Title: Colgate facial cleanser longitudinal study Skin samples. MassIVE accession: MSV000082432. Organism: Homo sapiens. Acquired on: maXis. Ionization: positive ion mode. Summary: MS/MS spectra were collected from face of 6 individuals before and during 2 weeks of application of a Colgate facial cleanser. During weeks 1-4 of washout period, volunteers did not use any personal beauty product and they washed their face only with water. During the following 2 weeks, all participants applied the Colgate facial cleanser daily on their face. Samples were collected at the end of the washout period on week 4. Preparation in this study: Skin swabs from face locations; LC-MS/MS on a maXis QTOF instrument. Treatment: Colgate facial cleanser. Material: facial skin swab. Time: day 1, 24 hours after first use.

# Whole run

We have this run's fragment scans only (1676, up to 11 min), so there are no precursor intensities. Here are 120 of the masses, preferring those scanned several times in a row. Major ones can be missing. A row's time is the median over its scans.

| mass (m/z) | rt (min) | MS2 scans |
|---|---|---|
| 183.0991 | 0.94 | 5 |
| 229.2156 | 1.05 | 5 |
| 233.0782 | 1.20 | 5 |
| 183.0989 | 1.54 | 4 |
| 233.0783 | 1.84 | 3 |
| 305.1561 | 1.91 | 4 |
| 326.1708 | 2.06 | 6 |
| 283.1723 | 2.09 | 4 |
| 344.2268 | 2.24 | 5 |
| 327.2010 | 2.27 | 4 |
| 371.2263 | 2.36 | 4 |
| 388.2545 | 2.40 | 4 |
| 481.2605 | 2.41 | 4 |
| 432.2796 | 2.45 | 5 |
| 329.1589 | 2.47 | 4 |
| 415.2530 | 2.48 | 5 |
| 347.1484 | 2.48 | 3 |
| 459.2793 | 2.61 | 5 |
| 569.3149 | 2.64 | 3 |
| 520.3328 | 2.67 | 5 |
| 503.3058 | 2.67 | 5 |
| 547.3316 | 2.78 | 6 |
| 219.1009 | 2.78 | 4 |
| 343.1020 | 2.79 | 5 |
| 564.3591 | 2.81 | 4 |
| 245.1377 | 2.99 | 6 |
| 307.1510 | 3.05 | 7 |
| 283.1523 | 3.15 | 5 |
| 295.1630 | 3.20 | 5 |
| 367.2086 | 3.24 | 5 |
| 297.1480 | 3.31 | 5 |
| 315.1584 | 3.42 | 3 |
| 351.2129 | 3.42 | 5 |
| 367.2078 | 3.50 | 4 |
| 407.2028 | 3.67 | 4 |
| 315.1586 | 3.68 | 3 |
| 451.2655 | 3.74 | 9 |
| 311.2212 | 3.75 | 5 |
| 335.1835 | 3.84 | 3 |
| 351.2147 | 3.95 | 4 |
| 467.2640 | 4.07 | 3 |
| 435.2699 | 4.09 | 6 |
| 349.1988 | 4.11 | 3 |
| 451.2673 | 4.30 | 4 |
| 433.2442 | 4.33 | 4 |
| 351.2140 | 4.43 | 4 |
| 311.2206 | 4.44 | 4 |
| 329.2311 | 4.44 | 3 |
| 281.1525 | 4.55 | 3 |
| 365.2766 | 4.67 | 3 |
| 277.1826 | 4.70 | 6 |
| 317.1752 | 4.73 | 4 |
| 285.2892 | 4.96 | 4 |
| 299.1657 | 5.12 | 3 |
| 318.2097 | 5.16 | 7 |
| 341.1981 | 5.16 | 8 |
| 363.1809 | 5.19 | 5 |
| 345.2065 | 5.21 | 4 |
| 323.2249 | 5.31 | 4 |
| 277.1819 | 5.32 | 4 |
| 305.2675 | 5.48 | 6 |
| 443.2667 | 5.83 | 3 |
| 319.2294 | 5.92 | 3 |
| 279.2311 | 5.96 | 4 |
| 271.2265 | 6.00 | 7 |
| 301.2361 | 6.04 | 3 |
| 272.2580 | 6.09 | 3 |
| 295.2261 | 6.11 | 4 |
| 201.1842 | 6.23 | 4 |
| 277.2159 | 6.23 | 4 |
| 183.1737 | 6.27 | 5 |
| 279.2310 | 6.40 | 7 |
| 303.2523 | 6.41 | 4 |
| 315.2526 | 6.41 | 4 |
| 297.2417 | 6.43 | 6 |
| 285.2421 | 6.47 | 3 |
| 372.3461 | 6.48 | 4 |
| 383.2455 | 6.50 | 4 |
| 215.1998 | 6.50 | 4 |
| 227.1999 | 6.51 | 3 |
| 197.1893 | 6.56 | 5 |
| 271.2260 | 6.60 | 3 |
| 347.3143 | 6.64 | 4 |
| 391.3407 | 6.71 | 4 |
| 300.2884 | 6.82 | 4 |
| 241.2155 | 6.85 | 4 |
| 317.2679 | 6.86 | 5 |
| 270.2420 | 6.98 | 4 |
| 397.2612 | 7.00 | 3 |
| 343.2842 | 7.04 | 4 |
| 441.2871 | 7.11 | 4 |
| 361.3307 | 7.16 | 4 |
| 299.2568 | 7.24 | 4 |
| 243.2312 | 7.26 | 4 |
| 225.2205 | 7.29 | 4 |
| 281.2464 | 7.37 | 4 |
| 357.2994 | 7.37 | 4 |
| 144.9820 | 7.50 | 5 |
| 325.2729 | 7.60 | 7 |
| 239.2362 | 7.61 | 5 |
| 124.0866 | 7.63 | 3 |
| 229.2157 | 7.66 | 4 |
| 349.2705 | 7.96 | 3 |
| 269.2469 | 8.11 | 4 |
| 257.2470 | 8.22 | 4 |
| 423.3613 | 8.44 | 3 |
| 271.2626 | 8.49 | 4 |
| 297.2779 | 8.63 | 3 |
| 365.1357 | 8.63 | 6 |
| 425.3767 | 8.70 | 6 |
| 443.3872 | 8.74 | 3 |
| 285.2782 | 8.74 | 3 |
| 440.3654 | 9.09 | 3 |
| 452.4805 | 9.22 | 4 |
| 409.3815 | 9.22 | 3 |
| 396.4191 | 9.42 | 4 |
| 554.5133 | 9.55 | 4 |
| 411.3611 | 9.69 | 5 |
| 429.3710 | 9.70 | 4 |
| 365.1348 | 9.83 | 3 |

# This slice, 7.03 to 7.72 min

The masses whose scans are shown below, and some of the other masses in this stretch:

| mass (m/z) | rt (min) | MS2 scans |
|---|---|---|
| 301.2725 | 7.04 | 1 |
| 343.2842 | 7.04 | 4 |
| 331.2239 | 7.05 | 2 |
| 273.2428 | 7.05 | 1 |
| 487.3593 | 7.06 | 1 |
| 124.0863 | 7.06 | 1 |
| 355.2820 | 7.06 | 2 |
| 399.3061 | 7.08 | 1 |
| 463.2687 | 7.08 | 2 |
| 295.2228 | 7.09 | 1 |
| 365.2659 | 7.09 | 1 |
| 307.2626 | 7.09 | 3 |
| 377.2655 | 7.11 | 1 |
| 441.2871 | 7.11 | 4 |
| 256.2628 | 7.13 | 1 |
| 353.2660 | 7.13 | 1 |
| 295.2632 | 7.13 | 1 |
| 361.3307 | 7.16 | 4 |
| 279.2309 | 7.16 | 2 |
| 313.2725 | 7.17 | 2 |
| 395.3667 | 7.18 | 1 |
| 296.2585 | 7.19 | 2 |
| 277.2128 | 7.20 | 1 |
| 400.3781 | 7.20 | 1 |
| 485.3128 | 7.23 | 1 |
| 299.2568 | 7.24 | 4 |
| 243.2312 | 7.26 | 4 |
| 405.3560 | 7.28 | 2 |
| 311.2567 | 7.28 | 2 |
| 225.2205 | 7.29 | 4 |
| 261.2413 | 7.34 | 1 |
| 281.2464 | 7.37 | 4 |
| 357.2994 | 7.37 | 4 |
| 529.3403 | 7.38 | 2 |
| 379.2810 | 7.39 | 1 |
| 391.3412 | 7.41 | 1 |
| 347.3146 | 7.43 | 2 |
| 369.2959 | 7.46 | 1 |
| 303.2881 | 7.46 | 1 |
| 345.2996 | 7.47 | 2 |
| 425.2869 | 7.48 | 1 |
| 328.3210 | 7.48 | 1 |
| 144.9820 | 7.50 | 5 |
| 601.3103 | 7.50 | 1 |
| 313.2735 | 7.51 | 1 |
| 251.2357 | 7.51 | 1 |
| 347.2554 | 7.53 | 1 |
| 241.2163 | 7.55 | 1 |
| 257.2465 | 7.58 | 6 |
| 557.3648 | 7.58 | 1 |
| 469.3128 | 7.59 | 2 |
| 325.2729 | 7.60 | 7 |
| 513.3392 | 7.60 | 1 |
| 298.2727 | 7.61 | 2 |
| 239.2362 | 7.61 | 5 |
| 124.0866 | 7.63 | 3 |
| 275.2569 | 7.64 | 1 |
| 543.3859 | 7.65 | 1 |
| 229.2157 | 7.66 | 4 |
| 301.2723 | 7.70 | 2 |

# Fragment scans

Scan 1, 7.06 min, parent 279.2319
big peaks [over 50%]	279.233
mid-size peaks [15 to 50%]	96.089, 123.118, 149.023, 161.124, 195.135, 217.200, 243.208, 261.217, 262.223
The ion is C18H31O2+. Much of the strong signal is not assigned to this ion.

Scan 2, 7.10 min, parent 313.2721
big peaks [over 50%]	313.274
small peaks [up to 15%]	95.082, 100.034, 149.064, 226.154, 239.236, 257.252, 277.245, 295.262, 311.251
The ion is C19H37O3+. This scan alone may not settle the call.

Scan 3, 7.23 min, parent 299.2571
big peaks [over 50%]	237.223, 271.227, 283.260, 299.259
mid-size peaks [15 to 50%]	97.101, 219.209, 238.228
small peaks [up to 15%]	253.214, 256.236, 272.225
The ion is C18H35O3+.
Peak assignments: 299.259: precursor; 271.227: C16H31O3+ loss of C2H4; 237.223: C16H29O+ loss of C2H6O2; 219.209: C16H27+; 97.101: C7H13+

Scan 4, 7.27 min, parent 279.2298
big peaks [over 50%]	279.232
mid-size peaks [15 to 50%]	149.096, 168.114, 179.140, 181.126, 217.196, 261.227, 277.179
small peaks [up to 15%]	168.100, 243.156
The ion is C18H31O2+. This scan alone may not settle the call. Much of the strong signal is not assigned to this ion.

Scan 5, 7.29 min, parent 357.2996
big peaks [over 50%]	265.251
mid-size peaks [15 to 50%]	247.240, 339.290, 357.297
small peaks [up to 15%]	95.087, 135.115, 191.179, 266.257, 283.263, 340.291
[M+H]+ of C21H40O4. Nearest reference: MG 18:1; the fit is partial. Compound class: monoacylglycerol.
Peak assignments: 357.297: precursor; 339.290: C21H39O3+ loss of H2O; 283.263: C18H35O2+ loss of C3H6O2; 265.251: C18H33O+ loss of C3H8O3; 247.240: C18H31+; 191.179: C14H23+; 135.115: C10H15+

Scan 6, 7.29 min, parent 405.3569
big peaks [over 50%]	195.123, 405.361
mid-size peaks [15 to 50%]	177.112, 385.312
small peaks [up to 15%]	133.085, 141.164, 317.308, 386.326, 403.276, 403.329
Likely formula C23H48O5 ([M+H]+, ion C23H49O5+).
Peak assignments: 405.361: precursor; 195.123: C8H19O5+; 141.164: C10H21+
Structure candidates for C23H48O5 [M+H]+, most likely first: 2-[2-[2-(2-pentadecoxyethoxy)ethoxy]ethoxy]ethanol, CCCCCCCCCCCCCCCOCCOCCOCCOCCO (38%); 1-[2-[2-[2-(2-heptoxyethoxy)ethoxy]ethoxy]ethoxy]octane, CCCCCCCCOCCOCCOCCOCCOCCCCCCC (7%); 1-[2-[2-[2-(2-pentoxyethoxy)ethoxy]ethoxy]ethoxy]decane, CCCCCCCCCCOCCOCCOCCOCCOCCCCC (7%); 2-[2-[2-(2-pentadecan-8-yloxyethoxy)ethoxy]ethoxy]ethanol, CCCCCCCC(CCCCCCC)OCCOCCOCCOCCO (4%); none of these (44%)

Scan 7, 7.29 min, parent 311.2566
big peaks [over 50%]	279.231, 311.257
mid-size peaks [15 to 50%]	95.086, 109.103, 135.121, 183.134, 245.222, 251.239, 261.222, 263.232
The ion is C19H35O3+.

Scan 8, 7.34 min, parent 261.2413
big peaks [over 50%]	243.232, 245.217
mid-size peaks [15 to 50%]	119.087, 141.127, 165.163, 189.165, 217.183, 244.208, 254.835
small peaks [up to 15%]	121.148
Ion formula probably C15H33O3+. This scan alone may not settle the call.

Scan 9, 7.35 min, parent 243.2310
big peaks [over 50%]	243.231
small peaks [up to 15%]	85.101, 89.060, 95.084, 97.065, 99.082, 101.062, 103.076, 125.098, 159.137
Likely formula C15H30O2 ([M+H]+, ion C15H31O2+).

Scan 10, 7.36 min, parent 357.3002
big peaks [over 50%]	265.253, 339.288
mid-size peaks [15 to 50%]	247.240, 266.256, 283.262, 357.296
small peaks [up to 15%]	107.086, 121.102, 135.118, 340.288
[M+H]+ of C21H40O4. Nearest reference: MG 18:1; the fit is partial. Belongs to monoacylglycerol.
Peak assignments: 357.296: precursor; 339.288: C21H39O3+ loss of H2O; 283.262: C18H35O2+ loss of C3H6O2; 265.253: C18H33O+ loss of C3H8O3; 247.240: C18H31+; 135.118: C10H15+; 107.086: C8H11+

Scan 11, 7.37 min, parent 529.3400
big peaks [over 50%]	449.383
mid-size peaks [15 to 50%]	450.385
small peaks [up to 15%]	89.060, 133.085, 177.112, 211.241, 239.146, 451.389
Likely formula C25H52O9S ([M+H]+, ion C25H53O9S+). Class: Organic sulfuric acids and derivatives.
Peak assignments: 449.383: C25H53O6+ loss of SO3; 239.146: C14H23OS+; 177.112: C8H17O4+; 133.085: C6H13O3+; 89.060: C4H9O2+
Structure candidates for C25H52O9S [M+H]+, most likely first: CCCCCCCCCCCCCCCOCCOCCOCCOCCOCCOS(=O)(=O)O (46%); none of these (54%)

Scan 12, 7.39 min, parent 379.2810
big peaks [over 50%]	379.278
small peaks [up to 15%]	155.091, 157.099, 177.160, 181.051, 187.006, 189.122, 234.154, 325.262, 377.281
Appears at about the same time as scan 5, and the two masses fit one molecule, C21H40O4, as [M+H]+ there and [M+Na]+ here. The ion is then C21H40NaO4+.

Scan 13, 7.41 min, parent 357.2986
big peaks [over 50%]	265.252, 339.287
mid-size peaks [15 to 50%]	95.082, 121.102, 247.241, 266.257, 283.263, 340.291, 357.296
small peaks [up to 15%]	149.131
Level 3: C21H40O4 | [M+H]+ | MG 18:1 or isomer. Double-bond position and branching are not determined. (monoacylglycerol).
Peak assignments: 357.296: precursor; 339.287: C21H39O3+ loss of H2O; 283.263: C18H35O2+ loss of C3H6O2; 265.252: C18H33O+ loss of C3H8O3; 247.241: C18H31+; 149.131: C11H17+; 121.102: C9H13+

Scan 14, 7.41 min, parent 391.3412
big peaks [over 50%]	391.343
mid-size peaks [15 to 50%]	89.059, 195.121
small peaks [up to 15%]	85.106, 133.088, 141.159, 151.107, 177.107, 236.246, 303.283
Likely formula C22H46O5 ([M+H]+, ion C22H47O5+). Class: Organooxygen compounds.
Peak assignments: 391.343: precursor; 195.121: C8H19O5+ loss of C14H28
Structure candidates for C22H46O5 [M+H]+, most likely first: 2-[2-[2-(2-tetradecoxyethoxy)ethoxy]ethoxy]ethanol, CCCCCCCCCCCCCCOCCOCCOCCOCCO (38%); none of these (62%)

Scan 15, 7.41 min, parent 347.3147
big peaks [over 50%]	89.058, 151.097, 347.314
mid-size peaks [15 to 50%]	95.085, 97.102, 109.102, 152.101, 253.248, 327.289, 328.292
Likely formula C20H42O4 ([M+H]+, ion C20H43O4+).
Peak assignments: 347.314: precursor; 151.097: C6H15O4+ loss of C14H28; 97.102: C7H13+; 95.085: C7H11+
Structure candidates for C20H42O4 [M+H]+, most likely first: 2-[2-(2-tetradecoxyethoxy)ethoxy]ethanol, CCCCCCCCCCCCCCOCCOCCOCCO (44%); 2-[2-(2-tetradecan-7-yloxyethoxy)ethoxy]ethanol, CCCCCCCC(CCCCCC)OCCOCCOCCO (5%); 2-[2-(2-tetradecan-5-yloxyethoxy)ethoxy]ethanol, CCCCCCCCCC(CCCC)OCCOCCOCCO (4%); none of these (47%)

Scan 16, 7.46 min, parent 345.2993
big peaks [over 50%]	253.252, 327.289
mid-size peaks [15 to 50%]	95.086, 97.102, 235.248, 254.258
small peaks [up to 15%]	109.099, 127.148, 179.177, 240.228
Likely the lipid MG 17:0 (C20H40O4, [M+H]+).
Peak assignments: 327.289: C20H39O3+ loss of H2O; 253.252: C17H33O+ loss of C3H8O3; 127.148: C9H19+; 97.102: C7H13+; 95.086: C7H11+

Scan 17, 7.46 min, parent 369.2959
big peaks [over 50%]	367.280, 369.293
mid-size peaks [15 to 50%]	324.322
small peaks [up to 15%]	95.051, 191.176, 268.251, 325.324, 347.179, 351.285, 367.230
Elutes with scan 15, and together they fit one molecule, C20H42O4, as [M+H]+ there and [M+Na]+ here. Going by this scan only: Neutral losses: H2O to 351.285. Formula: undetermined. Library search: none.

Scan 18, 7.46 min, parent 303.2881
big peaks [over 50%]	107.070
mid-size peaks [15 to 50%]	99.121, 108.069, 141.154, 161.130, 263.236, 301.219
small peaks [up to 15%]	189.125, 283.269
The ion is C18H39O3+. This scan alone may not settle the call.

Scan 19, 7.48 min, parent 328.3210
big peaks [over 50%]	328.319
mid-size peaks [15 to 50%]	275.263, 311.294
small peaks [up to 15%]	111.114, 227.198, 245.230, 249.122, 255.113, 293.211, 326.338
The ion is C20H42NO2+.

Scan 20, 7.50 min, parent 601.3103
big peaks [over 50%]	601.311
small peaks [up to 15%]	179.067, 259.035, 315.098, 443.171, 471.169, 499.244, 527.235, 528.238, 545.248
Likely formula C28H51O10P ([M+Na]+, ion C28H51NaO10P+).
Peak assignments: 601.311: precursor; 545.248: C24H43NaO10P+ loss of C4H8; 527.235: C24H41NaO9P+ loss of C4H10O; 179.067: C8H12NaO3+

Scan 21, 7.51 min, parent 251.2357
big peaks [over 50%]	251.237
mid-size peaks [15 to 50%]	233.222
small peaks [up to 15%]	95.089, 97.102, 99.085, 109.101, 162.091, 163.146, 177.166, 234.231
The ion is C17H31O+. This scan alone may not settle the call.

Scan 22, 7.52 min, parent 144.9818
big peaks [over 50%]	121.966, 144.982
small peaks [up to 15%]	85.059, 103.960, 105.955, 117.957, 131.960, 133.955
Reads as inorganic or metal-containing ion.

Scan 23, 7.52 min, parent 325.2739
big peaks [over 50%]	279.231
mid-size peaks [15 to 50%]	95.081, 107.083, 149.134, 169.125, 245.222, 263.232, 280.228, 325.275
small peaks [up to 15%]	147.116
The ion is C20H37O3+.
Peak assignments: 325.275: precursor; 279.231: C18H31O2+ loss of C2H6O; 147.116: C11H15+

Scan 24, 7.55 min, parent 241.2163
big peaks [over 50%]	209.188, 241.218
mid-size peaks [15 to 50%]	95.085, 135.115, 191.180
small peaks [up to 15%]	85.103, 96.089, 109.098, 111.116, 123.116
Likely formula C15H28O2 ([M+H]+, ion C15H29O2+). This scan alone may not settle the call.
Peak assignments: 241.218: precursor; 209.188: C14H25O+ loss of CH4O; 191.180: C14H23+; 123.116: C9H15+ loss of C6H14O2; 111.116: C8H15+ loss of C7H14O2; 95.085: C7H11+ loss of C8H18O2

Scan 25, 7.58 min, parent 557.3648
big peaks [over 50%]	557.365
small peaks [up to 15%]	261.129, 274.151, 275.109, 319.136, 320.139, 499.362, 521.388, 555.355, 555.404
Tentatively CCCCCCCCCCCCCCCC(=O)OCCOCCOCCOCCOCCOCC(=O)O or a related isomer (C28H54O9, [M+Na]+). This scan alone may not settle the call.
Peak assignments: 557.365: precursor; 275.109: C10H20NaO7+

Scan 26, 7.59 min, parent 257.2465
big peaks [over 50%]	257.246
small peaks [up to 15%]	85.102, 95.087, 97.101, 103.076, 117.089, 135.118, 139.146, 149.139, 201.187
Likely formula C16H32O2 ([M+H]+, ion C16H33O2+).

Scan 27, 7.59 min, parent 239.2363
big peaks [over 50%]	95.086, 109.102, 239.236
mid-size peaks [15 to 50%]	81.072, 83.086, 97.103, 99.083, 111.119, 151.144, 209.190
Likely formula C16H30O ([M+H]+, ion C16H31O+).
Peak assignments: 239.236: precursor; 209.190: C14H25O+ loss of C2H6; 109.102: C8H13+ loss of C8H18O; 95.086: C7H11+ loss of C9H20O; 83.086: C6H11+ loss of C10H20O

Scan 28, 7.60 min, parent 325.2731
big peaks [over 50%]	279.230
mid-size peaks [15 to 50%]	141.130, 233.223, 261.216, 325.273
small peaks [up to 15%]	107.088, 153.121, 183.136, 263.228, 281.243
Ion formula probably C20H37O3+.
Peak assignments: 325.273: precursor; 279.230: C18H31O2+ loss of C2H6O; 183.136: C11H19O2+ loss of C9H18O

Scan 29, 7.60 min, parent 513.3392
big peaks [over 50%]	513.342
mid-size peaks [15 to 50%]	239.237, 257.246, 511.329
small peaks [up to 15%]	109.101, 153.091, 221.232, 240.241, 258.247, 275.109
Ion formula probably C28H49O8+. This scan alone may not settle the call.
Peak assignments: 513.342: precursor; 257.246: C16H33O2+; 239.237: C16H31O+; 153.091: C9H13O2+; 109.101: C8H13+
Structure candidates for C28H48O8 [M+H]+, most likely first: CCCCCCCCCCCCCCCC(=O)OCC(O)C1OC(=O)C2(CCC(OC(C)C)O2)C1=O (27%); none of these (73%)

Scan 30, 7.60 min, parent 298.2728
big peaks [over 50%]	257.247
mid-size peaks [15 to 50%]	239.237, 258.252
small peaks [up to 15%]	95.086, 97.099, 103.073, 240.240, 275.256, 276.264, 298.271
The ion is C18H36NO2+.
Peak assignments: 298.271: precursor; 257.247: C16H33O2+ loss of C2H3N; 239.237: C16H31O+ loss of C2H5NO; 95.086: C7H11+

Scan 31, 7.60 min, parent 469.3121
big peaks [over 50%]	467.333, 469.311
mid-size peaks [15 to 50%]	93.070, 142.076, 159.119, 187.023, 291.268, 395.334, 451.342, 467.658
Small ions: 93.070 C7H9+. Formula: undetermined. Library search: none.

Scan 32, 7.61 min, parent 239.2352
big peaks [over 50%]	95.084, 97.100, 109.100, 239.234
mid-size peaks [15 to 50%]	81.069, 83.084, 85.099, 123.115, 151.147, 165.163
Small ions: 83.084 C6H11+. Formula: undetermined. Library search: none.

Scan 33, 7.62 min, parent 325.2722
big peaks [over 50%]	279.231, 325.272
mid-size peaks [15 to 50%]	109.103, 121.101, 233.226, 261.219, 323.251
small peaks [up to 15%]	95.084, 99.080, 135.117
Likely formula C20H36O3 ([M+H]+, ion C20H37O3+). Class: Fatty Acyls.
Peak assignments: 325.272: precursor; 279.231: C18H31O2+ loss of C2H6O; 261.219: C18H29O+; 233.226: C17H29+ loss of C3H8O3; 135.117: C10H15+ loss of C10H22O3; 121.101: C9H13+; 99.080: C6H11O+

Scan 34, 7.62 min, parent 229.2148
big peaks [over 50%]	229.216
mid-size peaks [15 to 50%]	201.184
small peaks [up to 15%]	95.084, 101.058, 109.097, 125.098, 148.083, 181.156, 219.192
Likely formula C14H28O2 ([M+H]+, ion C14H29O2+). Class: Fatty Acyls.
Peak assignments: 229.216: precursor; 201.184: C12H25O2+ loss of C2H4; 95.084: C7H11+
Structure candidates for C14H28O2 [M+H]+, most likely first: Ethyl dodecanoate, CCCCCCCCCCCC(=O)OCC (49%); none of these (51%)

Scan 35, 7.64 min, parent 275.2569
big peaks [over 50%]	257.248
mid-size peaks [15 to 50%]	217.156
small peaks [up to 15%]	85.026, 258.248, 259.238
Ion formula probably C16H35O3+.
Peak assignments: 257.248: C16H33O2+ loss of H2O

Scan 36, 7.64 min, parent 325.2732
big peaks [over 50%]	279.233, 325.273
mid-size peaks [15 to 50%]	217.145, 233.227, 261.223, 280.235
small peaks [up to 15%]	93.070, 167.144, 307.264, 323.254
Likely formula C20H36O3 ([M+H]+, ion C20H37O3+). This scan alone may not settle the call.
Peak assignments: 325.273: precursor; 307.264: C20H35O2+ loss of H2O; 279.233: C18H31O2+ loss of C2H6O; 261.223: C18H29O+; 233.227: C17H29+ loss of C3H8O3; 93.070: C7H9+

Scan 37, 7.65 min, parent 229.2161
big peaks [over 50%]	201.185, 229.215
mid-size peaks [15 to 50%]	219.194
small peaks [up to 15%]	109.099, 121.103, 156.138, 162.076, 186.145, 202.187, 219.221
Tentatively Ethyl dodecanoate, CCCCCCCCCCCC(=O)OCC or a related isomer (C14H28O2, [M+H]+).

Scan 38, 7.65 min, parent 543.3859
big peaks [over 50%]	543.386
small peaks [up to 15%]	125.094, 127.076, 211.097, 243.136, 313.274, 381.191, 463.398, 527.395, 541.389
Small ions: 127.076 C7H11O2+. Formula: undetermined. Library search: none.

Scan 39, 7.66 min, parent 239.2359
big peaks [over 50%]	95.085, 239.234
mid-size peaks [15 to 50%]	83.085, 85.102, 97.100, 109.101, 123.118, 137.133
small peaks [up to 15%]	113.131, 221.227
The ion is C16H31O+. Class: Fatty Acyls.
Peak assignments: 239.234: precursor; 221.227: C16H29+ loss of H2O; 137.133: C10H17+ loss of C6H14O; 123.118: C9H15+ loss of C7H16O; 109.101: C8H13+ loss of C8H18O; 97.100: C7H13+ loss of C9H18O; 95.085: C7H11+ loss of C9H20O; 85.102: C6H13+ loss of C10H18O; 83.085: C6H11+ loss of C10H20O

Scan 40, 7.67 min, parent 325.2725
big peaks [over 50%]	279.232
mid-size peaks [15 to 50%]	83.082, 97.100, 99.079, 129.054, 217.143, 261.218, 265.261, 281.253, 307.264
Neutral losses: C2H6O to 279.232. Small ions: 97.100 C7H13+. Formula: undetermined. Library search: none.

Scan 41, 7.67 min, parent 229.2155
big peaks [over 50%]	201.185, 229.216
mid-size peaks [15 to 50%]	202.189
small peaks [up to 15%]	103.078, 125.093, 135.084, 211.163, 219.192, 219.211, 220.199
Tentatively Ethyl dodecanoate, CCCCCCCCCCCC(=O)OCC or a related isomer (C14H28O2, [M+H]+). Class: Fatty Acyls. This scan alone may not settle the call.
Peak assignments: 229.216: precursor; 201.185: C12H25O2+ loss of C2H4

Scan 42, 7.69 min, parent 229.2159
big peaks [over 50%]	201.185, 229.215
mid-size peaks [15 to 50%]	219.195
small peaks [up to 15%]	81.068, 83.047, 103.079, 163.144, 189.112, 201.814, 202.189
Likely formula C14H28O2 ([M+H]+, ion C14H29O2+).
Peak assignments: 229.215: precursor; 201.185: C12H25O2+ loss of C2H4
Structure candidates for C14H28O2 [M+H]+, most likely first: Ethyl dodecanoate, CCCCCCCCCCCC(=O)OCC (17%); none of these (83%)

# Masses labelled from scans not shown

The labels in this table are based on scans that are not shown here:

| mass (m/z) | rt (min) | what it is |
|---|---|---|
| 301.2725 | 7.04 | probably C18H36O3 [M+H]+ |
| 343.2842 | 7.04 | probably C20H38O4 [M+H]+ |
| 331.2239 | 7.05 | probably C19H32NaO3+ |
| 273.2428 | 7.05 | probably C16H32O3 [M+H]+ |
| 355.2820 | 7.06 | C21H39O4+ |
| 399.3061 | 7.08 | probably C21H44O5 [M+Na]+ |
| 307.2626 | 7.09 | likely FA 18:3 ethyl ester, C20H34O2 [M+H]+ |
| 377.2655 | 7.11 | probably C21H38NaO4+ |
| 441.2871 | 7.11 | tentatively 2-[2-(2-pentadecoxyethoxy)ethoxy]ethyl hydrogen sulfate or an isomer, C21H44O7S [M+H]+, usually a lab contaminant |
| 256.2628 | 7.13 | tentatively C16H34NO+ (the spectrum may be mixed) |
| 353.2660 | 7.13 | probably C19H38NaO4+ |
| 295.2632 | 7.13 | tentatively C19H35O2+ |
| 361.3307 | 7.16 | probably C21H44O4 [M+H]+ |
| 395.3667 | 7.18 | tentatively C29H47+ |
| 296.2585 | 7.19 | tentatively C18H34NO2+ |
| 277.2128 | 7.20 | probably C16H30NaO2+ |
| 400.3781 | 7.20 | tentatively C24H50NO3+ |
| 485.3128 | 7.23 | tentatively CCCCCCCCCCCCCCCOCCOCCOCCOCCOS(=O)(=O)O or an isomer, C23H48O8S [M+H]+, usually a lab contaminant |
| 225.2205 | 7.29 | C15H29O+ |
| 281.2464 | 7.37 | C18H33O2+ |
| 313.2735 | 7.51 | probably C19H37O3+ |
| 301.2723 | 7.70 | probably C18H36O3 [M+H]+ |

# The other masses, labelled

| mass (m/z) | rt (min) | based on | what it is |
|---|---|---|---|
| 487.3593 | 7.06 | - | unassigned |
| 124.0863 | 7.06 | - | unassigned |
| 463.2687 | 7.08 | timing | probably [M+Na]+ of the molecule that gives 441.2871 (C21H44O7S), usually a lab contaminant |
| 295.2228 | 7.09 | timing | probably [M+Na]+ of the molecule that gives 273.2428 (C16H32O3) |
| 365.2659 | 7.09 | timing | probably [M+Na]+ of the molecule that gives 343.2842 (C20H38O4) |
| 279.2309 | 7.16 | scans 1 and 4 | probably C18H31O2+ (the spectrum may be mixed) |
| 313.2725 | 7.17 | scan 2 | probably C19H37O3+ |
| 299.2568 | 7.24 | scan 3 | C18H35O3+ |
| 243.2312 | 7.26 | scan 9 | probably C15H30O2 [M+H]+ |
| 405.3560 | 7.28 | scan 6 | probably C23H48O5 [M+H]+ |
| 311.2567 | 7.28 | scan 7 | probably C19H35O3+ |
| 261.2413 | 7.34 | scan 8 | tentatively C15H33O3+ |
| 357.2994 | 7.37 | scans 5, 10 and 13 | tentatively MG 18:1 or an isomer, C21H40O4 [M+H]+ |
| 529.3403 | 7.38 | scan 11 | probably C25H52O9S [M+H]+ |
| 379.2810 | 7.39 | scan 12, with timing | probably [M+Na]+ of the molecule that gives 357.2994 (tentatively MG 18:1 or an isomer) |
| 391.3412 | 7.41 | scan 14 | probably C22H46O5 [M+H]+ |
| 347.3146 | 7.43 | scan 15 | probably C20H42O4 [M+H]+ |
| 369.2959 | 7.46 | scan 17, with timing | probably [M+Na]+ of the molecule that gives 347.3146 (C20H42O4) |
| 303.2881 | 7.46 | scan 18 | probably C18H39O3+ |
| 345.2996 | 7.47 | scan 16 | likely MG 17:0, C20H40O4 [M+H]+ |
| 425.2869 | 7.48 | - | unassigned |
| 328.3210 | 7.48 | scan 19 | probably C20H42NO2+ |
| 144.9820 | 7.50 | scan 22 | probably an inorganic or metal-containing ion |
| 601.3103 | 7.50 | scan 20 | probably C28H51O10P [M+Na]+ |
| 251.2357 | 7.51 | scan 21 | probably C17H31O+ |
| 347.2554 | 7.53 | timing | probably [M+Na]+ of the molecule that gives 325.2729 (C20H36O3) |
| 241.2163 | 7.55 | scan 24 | probably C15H28O2 [M+H]+ |
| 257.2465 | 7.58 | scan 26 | probably C16H32O2 [M+H]+ |
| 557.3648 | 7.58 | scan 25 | tentatively CCCCCCCCCCCCCCCC(=O)OCCOCCOCCOCCOCCOCC(=O)O or an isomer, C28H54O9 [M+Na]+, usually a lab contaminant |
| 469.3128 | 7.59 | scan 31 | unassigned |
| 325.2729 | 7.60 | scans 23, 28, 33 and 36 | probably C20H36O3 [M+H]+ |
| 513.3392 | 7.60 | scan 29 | tentatively C28H49O8+ |
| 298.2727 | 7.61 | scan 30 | C18H36NO2+ |
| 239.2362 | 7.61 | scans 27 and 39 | probably C16H30O [M+H]+ |
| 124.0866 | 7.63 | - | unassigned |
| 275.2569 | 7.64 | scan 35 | tentatively C16H35O3+ |
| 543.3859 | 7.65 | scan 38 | unassigned |
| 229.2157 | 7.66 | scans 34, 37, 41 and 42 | tentatively Ethyl dodecanoate or an isomer, C14H28O2 [M+H]+ |

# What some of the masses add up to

- At 7.04 min, 2 masses probably come from one molecule, C20H38O4: 343.2842 [M+H]+ and 365.2659 [M+Na]+.
- At 7.05 min, 2 masses probably come from one molecule, C16H32O3: 273.2428 [M+H]+ and 295.2228 [M+Na]+.
- At 7.11 min, 2 masses probably come from one molecule, tentatively 2-[2-(2-pentadecoxyethoxy)ethoxy]ethyl hydrogen sulfate or an isomer (C21H44O7S), usually a lab contaminant: 441.2871 [M+H]+ and 463.2687 [M+Na]+.
- At 7.37 min, 2 masses probably come from one molecule, tentatively MG 18:1 or an isomer (C21H40O4): 357.2994 [M+H]+ and 379.2810 [M+Na]+.
- At 7.43 min, 2 masses probably come from one molecule, C20H42O4: 347.3146 [M+H]+ and 369.2959 [M+Na]+.
- At 7.60 min, 2 masses probably come from one molecule, C20H36O3: 325.2729 [M+H]+ and 347.2554 [M+Na]+.